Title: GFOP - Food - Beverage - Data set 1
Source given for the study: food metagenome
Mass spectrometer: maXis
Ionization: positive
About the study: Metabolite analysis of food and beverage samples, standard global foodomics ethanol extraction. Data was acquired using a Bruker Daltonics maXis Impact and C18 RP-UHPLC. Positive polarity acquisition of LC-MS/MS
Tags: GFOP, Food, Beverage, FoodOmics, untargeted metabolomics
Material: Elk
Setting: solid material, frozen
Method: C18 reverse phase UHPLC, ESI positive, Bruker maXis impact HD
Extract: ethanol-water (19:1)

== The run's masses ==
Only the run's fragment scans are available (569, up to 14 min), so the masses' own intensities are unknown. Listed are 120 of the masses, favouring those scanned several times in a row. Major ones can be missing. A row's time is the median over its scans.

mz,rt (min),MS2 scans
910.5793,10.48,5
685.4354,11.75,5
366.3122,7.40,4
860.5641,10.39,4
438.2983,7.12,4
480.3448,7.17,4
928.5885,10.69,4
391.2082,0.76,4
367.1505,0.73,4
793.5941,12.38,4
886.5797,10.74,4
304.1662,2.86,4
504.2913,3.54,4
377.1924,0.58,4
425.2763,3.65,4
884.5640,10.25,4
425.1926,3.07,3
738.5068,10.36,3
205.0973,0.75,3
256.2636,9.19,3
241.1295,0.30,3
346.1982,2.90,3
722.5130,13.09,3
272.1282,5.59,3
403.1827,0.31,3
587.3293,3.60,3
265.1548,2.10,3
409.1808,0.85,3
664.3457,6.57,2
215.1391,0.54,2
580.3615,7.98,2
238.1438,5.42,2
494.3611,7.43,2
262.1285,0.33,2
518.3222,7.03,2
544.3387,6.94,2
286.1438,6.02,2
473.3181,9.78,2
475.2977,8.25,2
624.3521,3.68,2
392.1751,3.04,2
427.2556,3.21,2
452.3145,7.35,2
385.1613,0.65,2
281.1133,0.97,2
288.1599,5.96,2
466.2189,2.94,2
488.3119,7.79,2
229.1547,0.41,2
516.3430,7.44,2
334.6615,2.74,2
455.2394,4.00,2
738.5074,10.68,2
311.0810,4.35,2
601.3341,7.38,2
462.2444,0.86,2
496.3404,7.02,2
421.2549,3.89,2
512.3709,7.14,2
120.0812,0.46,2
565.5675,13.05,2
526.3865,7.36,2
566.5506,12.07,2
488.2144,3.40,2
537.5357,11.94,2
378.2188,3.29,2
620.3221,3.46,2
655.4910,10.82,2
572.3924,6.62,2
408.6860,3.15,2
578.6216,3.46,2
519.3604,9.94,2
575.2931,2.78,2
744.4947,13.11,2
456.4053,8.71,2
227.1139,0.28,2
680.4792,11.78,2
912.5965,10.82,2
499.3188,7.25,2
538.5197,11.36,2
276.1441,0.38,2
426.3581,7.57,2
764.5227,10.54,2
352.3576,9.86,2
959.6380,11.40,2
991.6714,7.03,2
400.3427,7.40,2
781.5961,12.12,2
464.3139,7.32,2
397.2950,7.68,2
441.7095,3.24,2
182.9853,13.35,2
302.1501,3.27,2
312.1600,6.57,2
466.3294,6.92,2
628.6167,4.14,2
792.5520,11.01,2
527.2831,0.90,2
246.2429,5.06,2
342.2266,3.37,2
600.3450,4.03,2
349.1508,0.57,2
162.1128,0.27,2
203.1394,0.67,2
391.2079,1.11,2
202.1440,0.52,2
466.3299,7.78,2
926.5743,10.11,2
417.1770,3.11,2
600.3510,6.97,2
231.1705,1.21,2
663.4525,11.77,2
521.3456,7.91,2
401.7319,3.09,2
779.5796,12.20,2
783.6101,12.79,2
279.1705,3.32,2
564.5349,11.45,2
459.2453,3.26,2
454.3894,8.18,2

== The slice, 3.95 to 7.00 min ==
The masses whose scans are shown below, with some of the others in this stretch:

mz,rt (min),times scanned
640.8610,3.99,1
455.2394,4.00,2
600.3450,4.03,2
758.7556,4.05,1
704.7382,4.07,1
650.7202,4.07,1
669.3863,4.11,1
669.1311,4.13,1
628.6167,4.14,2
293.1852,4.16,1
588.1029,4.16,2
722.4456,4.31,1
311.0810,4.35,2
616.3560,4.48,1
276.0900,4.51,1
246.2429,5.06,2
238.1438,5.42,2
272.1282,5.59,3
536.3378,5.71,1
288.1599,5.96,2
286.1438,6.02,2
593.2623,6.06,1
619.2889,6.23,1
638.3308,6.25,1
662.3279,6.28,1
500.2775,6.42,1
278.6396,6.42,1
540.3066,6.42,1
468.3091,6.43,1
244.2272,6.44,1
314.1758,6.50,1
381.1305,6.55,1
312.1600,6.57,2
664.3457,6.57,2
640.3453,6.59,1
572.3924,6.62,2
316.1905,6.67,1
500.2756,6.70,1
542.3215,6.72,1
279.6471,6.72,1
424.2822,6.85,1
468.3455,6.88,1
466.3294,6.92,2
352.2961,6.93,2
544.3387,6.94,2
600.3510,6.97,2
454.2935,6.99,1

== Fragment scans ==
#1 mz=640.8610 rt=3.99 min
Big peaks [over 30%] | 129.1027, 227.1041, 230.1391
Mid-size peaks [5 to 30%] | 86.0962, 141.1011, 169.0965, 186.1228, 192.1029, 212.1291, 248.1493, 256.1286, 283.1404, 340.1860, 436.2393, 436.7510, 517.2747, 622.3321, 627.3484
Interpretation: Fragments with one fitting formula: 129.1027 C6H13N2O+, 86.0962 C5H12N+.

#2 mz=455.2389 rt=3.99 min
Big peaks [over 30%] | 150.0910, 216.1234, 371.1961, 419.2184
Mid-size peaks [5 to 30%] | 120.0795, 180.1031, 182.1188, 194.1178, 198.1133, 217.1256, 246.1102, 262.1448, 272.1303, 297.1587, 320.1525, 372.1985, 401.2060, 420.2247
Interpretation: C22H35N2O8+; most likely C22H34N2O8 as [M+H]+. No structure assigned.
Peak assignments: 150.0910 C9H12NO+; 180.1031 C10H14NO2+; 182.1188 C10H16NO2+; 194.1178 C11H16NO2+; 198.1133 C10H16NO3+; 216.1234 C10H18NO4+; 262.1448 C15H20NO3+ (loss of C7H15NO5); 320.1525 C20H20N2O2+•; 371.1961 C21H27N2O4+; 401.2060 C19H31NO8+•; 419.2184 C22H31N2O6+ (loss of 2 H2O)

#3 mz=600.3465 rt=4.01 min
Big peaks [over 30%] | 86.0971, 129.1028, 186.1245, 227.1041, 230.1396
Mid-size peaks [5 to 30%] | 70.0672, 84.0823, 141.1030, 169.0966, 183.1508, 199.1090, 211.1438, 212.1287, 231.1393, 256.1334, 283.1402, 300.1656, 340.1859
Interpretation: Fragments with one fitting formula: 141.1030 C7H13N2O+, 129.1028 C6H13N2O+, 86.0971 C5H12N+. Commonly read as 86.0971 (leucine or isoleucine immonium), though other structures fit.

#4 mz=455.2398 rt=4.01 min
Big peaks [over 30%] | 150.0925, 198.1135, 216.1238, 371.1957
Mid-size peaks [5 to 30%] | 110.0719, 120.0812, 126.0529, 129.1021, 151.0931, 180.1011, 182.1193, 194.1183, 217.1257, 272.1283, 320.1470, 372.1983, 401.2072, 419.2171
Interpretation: C22H35N2O8+; most likely C22H34N2O8 as [M+H]+. No structure assigned.
Peak assignments: 120.0812 C8H10N+; 129.1021 C6H13N2O+; 150.0925 C9H12NO+; 194.1183 C11H16NO2+; 198.1135 C10H16NO3+; 216.1238 C10H18NO4+; 371.1957 C18H29NO7+•; 401.2072 C22H29N2O5+ (loss of 3 H2O)

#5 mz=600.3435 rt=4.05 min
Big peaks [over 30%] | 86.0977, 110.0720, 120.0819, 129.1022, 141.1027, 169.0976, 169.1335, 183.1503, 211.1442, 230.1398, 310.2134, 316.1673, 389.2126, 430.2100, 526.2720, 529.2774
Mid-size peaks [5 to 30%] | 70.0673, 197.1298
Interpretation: Fragments with one fitting formula: 169.0976 C8H13N2O2+, 141.1027 C7H13N2O+, 129.1022 C6H13N2O+.

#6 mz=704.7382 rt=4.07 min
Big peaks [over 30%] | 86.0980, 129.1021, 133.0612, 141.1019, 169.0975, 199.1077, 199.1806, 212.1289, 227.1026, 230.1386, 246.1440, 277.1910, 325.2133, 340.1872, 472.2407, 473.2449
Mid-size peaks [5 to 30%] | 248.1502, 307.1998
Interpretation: Fragments with one fitting formula: 169.0975 C8H13N2O2+.

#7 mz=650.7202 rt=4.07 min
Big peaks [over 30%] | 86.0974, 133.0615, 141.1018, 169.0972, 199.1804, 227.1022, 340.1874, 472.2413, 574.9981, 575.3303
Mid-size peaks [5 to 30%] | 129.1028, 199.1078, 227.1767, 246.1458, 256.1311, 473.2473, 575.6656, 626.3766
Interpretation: Fragments with one fitting formula: 169.0972 C8H13N2O2+, 129.1028 C6H13N2O+.

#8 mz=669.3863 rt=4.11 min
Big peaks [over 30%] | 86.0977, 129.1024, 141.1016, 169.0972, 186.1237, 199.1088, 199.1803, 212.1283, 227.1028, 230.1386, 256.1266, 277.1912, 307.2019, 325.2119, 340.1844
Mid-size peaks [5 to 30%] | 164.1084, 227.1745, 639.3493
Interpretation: Fragments with one fitting formula: 169.0972 C8H13N2O2+, 129.1024 C6H13N2O+.

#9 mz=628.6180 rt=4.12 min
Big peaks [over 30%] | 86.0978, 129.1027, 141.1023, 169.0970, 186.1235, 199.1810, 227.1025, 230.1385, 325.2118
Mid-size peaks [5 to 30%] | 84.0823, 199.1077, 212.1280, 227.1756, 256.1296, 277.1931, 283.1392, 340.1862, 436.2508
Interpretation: Fragments with one fitting formula: 141.1023 C7H13N2O+, 129.1027 C6H13N2O+.

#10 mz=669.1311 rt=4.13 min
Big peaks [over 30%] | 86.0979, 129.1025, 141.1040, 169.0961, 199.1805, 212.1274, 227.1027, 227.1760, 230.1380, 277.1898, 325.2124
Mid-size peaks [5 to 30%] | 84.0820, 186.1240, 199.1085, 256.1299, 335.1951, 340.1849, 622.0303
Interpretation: Fragments with one fitting formula: 129.1025 C6H13N2O+.

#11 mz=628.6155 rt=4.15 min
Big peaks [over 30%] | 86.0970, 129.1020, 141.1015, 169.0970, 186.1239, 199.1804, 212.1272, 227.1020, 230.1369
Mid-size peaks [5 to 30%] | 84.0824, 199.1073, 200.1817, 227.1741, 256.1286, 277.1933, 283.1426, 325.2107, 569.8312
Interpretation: Fragments with one fitting formula: 86.0970 C5H12N+. Commonly read as 86.0970 (leucine or isoleucine immonium), though other structures fit.

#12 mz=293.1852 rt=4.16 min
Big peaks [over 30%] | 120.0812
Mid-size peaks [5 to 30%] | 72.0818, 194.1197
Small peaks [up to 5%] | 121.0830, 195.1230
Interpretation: C16H25N2O3+; most likely C16H24N2O3 as [M+H]+. No structure assigned. A better scan would help confirm this.
Candidates for C16H24N2O3 [M+H]+, with the chance of each: COC(=O)C(Cc1ccccc1)NC(=O)C(N)CC(C)C (0.05); 2-(7-aminoheptanoylamino)-3-phenylpropanoic acid, NCCCCCCC(=O)NC(Cc1ccccc1)C(=O)O (0.03); COC(=O)C(CC(C)C)NC(=O)C(N)Cc1ccccc1 (0.03); none of these (0.89)
Peak assignments: 72.0818 C4H10N+; 120.0812 C8H10N+ (loss of C8H15NO3)

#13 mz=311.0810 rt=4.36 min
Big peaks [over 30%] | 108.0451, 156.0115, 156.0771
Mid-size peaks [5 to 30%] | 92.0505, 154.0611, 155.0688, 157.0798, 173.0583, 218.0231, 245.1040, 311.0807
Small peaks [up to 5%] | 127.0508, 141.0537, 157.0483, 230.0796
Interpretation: [M+H]+ of C12H14N4O4S, probably Sulfadimethoxine, COc1cc(NS(=O)(=O)c2ccc(N)cc2)nc(OC)n1. Class: Benzene and substituted derivatives.
Candidates for C12H14N4O4S [M+H]+, with the chance of each: Sulfadimethoxine, COc1cc(NS(=O)(=O)c2ccc(N)cc2)nc(OC)n1 (0.79); sulphamoprine, COc1cc(OC)nc(NS(=O)(=O)c2ccc(N)cc2)n1 (0.09); Sulfadoxine, COc1ncnc(NS(=O)(=O)c2ccc(N)cc2)c1OC (0.05); none of these (0.07)
Peak assignments: 92.0505 C6H6N+ from *c1ccc(N)cc1; 108.0451 C6H6NO+; 154.0611 C6H8N3O2+ from *Nc1cc(OC)nc(OC)n1; 156.0115 C6H6NO2S+ from *S(=O)(=O)c1ccc(N)cc1; 156.0771 C6H10N3O2+ from *Nc1cc(OC)nc(OC)n1; 218.0231 C6H8N3O4S+ from *S(=O)(=O)Nc1cc(OC)nc(OC)n1; 245.1040 C12H13N4O2+ (loss of H2O2S); 311.0807 C12H15N4O4S+ precursor

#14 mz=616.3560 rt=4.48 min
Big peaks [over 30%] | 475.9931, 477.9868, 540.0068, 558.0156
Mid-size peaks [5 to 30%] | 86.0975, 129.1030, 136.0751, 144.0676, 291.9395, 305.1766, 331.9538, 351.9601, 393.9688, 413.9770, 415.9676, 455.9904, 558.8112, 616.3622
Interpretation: Fragments with one fitting formula: 129.1030 C6H13N2O+.

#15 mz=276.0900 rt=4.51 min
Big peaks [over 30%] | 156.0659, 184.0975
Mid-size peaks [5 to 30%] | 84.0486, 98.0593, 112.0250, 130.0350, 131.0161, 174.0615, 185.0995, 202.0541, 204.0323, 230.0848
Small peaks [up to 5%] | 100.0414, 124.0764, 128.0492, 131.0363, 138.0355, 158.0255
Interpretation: Tentative formulas, best first: C11H18NO5S+, score 0.61. Top candidate: [M+H]+ of C11H17NO5S. Under C11H18NO5S+: fragment formulas: 230.0848 C10H16NO3S+, 204.0323 C7H10NO4S+, 202.0541 C8H12NO3S+, 184.0975 C9H14NO3+, 156.0659 C7H10NO3+, 131.0161 C5H7O2S+, 124.0764 C7H10NO+, 112.0250 CH6NO5+.

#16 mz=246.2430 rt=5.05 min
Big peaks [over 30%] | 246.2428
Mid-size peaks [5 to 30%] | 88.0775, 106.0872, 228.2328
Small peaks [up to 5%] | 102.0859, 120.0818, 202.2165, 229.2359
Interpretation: The ion is C14H32NO2+.
Peak assignments: 202.2165 C12H28NO+ (loss of C2H4O); 228.2328 C14H30NO+ (loss of H2O); 246.2428 C14H32NO2+ precursor

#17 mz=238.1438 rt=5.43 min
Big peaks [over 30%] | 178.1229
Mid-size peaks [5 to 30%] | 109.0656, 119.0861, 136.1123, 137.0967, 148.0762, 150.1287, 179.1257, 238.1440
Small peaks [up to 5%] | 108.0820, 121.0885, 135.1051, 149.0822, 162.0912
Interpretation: C13H20NO3+; most likely C13H19NO3 as [M+H]+. No structure assigned.
Peak assignments: 109.0656 C7H9O+ (loss of C6H11NO2); 119.0861 C9H11+ (loss of C4H9NO3); 136.1123 C9H14N+ (loss of C4H6O3); 137.0967 C9H13O+ (loss of C4H7NO2); 148.0762 C9H10NO+ (loss of C4H10O2); 150.1287 C10H16N+ (loss of C3H4O3); 178.1229 C11H16NO+ (loss of C2H4O2); 238.1440 C13H20NO3+ precursor

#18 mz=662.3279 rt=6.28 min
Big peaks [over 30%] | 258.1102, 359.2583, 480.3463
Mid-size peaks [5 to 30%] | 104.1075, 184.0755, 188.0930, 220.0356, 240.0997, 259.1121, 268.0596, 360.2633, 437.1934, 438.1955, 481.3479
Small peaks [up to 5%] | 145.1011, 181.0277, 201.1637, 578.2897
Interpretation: Best ion formula, uncertain: C31H53NO12P+. A better scan would help confirm this.
Candidates for C31H52NO12P [M+H]+, with the chance of each: CCC=CCC=CCC=CCC=CCC=CCCCC(=O)OC(CO)COP(=O)(O)OCCNCC1(O)OCC(O)C(O)C1O (in silico) (0.11); CCC=CCC=CCC=CCC=CCC=CCCCC(=O)OCC(O)COP(=O)(O)OCCNCC1(O)OCC(O)C(O)C1O (in silico) (0.03); none of these (0.86)
Peak assignments: 104.1075 C5H14NO+; 145.1011 C11H13+; 184.0755 C12H10NO+; 188.0930 C8H14NO4+; 201.1637 C15H21+; 240.0997 C8H19NO5P+; 258.1102 C8H21NO6P+; 268.0596 C8H15NO7P+; 359.2583 C23H35O3+; 437.1934 C19H34O9P+; 578.2897 C30H45NO8P+

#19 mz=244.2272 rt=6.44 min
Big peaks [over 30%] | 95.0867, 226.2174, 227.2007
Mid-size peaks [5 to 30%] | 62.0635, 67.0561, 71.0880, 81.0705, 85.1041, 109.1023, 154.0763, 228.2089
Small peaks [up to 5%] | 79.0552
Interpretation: [M+H]+ of C14H29NO2; a weak lead is N-lauroylethanolamine, CCCCCCCCCCCC(=O)NCCO or something close to it. Class: Organonitrogen compounds.
Peak assignments: 79.0552 C6H7+; 81.0705 C6H9+; 95.0867 C7H11+; 109.1023 C8H13+; 226.2174 C14H28NO+ (loss of H2O); 227.2007 C14H27O2+ (loss of NH3)

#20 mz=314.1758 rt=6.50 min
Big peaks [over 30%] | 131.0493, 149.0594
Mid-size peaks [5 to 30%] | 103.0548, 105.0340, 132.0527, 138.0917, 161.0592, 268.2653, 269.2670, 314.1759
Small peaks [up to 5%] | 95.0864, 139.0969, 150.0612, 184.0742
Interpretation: Best ion formula, uncertain: C19H24NO3+.
Peak assignments: 103.0548 C8H7+; 105.0340 C7H5O+; 131.0493 C9H7O+ (loss of C10H17NO2); 138.0917 C8H12NO+ (loss of C11H12O2); 149.0594 C9H9O2+ (loss of C10H15NO); 161.0592 C10H9O2+ (loss of C9H15NO); 314.1759 C19H24NO3+ precursor

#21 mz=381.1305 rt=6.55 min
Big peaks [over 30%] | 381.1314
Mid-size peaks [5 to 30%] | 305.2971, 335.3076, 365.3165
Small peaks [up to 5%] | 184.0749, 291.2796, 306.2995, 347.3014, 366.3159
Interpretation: Best ion formula, uncertain: C20H22NaO6+. A better scan would help confirm this.

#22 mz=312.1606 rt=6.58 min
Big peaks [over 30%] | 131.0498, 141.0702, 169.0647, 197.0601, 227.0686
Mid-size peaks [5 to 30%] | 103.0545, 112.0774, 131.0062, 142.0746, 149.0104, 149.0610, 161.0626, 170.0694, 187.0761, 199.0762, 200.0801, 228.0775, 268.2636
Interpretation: [M+H]+ of C19H21NO3, probably Piperettine, O=C(C=CC=CC=Cc1ccc2c(c1)OCO2)N1CCCCC1.
Candidates for C19H21NO3 [M+H]+, with the chance of each: Piperettine, O=C(C=CC=CC=Cc1ccc2c(c1)OCO2)N1CCCCC1 (0.70); none of these (0.30)
Peak assignments: 103.0545 C8H7+; 131.0498 C9H7O+ (loss of C10H15NO2); 141.0702 C11H9+ (loss of C8H13NO3); 149.0610 C9H9O2+ from *C=Cc1ccc2c(c1)OCO2; 169.0647 C12H9O+ (loss of C7H13NO2); 187.0761 C12H11O2+ (loss of C7H11NO); 197.0601 C13H9O2+ (loss of C6H13NO); 199.0762 C13H11O2+ from *C=CC=CC=Cc1ccc2c(c1)OCO2

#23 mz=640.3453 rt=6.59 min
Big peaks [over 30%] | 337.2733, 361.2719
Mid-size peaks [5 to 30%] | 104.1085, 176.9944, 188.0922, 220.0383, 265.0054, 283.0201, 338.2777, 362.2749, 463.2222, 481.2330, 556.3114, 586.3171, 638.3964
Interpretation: The ion is C29H55NO12P+. A better scan would help confirm this.

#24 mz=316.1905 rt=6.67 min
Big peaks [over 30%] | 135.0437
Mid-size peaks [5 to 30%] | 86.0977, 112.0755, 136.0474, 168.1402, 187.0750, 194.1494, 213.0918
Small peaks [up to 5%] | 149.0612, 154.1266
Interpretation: [M+H]+ of C19H25NO3, probably piperettine, O=C(CCCCC=Cc1ccc2c(c1)OCO2)N1CCCCC1.
Candidates for C19H25NO3 [M+H]+, with the chance of each: piperettine, O=C(CCCCC=Cc1ccc2c(c1)OCO2)N1CCCCC1 (0.79); none of these (0.21)
Peak assignments: 112.0755 C6H10NO+ from *C(=O)N1CCCCC1; 135.0437 C8H7O2+ (loss of C11H19NO); 187.0750 C12H11O2+ (loss of C7H15NO); 213.0918 C14H13O2+ (loss of C5H13NO)

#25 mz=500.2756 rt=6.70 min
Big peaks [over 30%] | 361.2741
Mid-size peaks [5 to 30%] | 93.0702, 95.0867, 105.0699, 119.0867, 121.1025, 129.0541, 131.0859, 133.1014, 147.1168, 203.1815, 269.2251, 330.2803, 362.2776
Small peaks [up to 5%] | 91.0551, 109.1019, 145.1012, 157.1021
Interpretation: Probably LPE 18:2, C23H44NO7P, as [M+Na]+. A better scan would help confirm this.
Peak assignments: 91.0551 C7H7+; 93.0702 C7H9+; 95.0867 C7H11+; 105.0699 C8H9+; 109.1019 C8H13+; 119.0867 C9H11+; 121.1025 C9H13+; 129.0541 C6H9O3+; 131.0859 C10H11+; 133.1014 C10H13+; 145.1012 C11H13+; 147.1168 C11H15+; 157.1021 C12H13+; 330.2803 C22H36NO+

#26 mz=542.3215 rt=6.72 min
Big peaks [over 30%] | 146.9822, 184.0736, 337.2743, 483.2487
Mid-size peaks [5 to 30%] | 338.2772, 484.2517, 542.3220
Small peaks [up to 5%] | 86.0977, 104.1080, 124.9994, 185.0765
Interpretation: Best ion formula, uncertain: C26H50NNaO7P+. Class: Glycerophospholipids.
Peak assignments: 146.9822 C2H5NaO4P+; 337.2743 C21H37O3+; 483.2487 C23H41NaO7P+ (loss of C3H9N)

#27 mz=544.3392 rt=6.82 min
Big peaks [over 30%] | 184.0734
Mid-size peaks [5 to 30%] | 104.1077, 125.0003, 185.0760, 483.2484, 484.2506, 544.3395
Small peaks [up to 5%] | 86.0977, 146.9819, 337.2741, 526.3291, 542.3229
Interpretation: Probably LPC 20:4, C28H50NO7P, as [M+H]+.
Peak assignments: 104.1077 C5H14NO+; 125.0003 C2H6O4P+; 184.0734 C5H15NO4P+; 544.3395 C28H51NO7P+ precursor

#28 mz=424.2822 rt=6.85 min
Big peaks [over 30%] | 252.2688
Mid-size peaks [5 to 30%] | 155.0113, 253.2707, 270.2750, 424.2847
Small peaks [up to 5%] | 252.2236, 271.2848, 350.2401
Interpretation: C20H43NO6P+; most likely C20H42NO6P as [M+H]+. No structure assigned. A better scan would help confirm this.
Peak assignments: 155.0113 C3H8O5P+; 252.2688 C17H34N+ (loss of C3H9O6P); 424.2847 C20H43NO6P+ precursor

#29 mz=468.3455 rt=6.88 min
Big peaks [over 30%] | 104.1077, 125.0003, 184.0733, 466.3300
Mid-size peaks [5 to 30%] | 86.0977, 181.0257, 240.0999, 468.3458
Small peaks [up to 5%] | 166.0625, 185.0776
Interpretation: A weak lead: LPC O-15:0, C23H50NO6P, [M+H]+.
Peak assignments: 104.1077 C5H14NO+; 125.0003 C2H6O4P+; 166.0625 C5H13NO3P+; 181.0257 C5H10O5P+; 184.0733 C5H15NO4P+; 240.0999 C8H19NO5P+; 468.3458 C23H51NO6P+ precursor

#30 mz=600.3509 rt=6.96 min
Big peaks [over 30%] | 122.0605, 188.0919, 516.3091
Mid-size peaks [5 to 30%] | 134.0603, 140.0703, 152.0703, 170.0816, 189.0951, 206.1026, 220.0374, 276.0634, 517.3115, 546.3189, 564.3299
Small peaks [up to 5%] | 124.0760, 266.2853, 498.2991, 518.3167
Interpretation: Neutral losses: 3 H2O to 546.3189. Fragments with one fitting formula: 170.0816 C8H12NO3+, 122.0605 C7H8NO+.

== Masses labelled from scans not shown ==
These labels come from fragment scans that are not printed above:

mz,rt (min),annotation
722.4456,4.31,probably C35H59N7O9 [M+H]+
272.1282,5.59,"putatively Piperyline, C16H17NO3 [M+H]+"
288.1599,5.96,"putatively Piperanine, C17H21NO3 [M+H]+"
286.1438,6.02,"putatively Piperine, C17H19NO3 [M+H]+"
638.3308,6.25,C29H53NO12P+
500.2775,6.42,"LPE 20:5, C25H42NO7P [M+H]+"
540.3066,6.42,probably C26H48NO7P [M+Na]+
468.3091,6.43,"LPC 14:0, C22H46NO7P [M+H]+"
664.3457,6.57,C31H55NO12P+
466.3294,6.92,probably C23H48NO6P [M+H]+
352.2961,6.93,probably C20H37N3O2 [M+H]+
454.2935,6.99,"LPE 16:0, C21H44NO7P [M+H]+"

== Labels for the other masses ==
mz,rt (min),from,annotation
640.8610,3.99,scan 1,unknown
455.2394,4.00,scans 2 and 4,probably C22H34N2O8 [M+H]+
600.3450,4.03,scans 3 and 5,unknown
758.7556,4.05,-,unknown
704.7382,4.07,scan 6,unknown
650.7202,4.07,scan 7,unknown
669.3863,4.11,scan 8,unknown
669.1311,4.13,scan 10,unknown
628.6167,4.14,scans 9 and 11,unknown
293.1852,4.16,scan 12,probably C16H24N2O3 [M+H]+
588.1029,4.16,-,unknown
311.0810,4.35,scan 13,"likely Sulfadimethoxine, C12H14N4O4S [M+H]+, often an added standard"
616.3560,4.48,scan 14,unknown
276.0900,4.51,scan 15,unknown
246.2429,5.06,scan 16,C14H32NO2+
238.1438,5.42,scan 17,probably C13H19NO3 [M+H]+
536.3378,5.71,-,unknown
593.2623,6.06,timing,probably [2M+Na]+ of the molecule that gives 286.1438 (putatively Piperine)
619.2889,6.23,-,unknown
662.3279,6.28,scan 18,tentatively C31H53NO12P+
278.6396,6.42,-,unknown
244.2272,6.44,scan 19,"tentatively N-lauroylethanolamine or an isomer, C14H29NO2 [M+H]+"
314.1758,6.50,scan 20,tentatively C19H24NO3+
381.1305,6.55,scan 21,tentatively C20H22NaO6+
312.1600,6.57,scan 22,"likely Piperettine, C19H21NO3 [M+H]+"
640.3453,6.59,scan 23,probably C29H55NO12P+
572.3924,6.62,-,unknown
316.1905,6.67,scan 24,"likely piperettine, C19H25NO3 [M+H]+"
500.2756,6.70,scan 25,"likely LPE 18:2, C23H44NO7P [M+Na]+"
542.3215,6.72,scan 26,tentatively C26H50NNaO7P+
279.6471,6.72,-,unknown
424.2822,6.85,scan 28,probably C20H42NO6P [M+H]+
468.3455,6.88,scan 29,"tentatively LPC O-15:0, C23H50NO6P [M+H]+"
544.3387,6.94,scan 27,"likely LPC 20:4, C28H50NO7P [M+H]+"
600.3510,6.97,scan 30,unknown

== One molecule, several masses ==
- At 6.02 min, 2 masses probably come from one molecule, putatively Piperine (C17H19NO3): 286.1438 [M+H]+ and 593.2623 [2M+Na]+.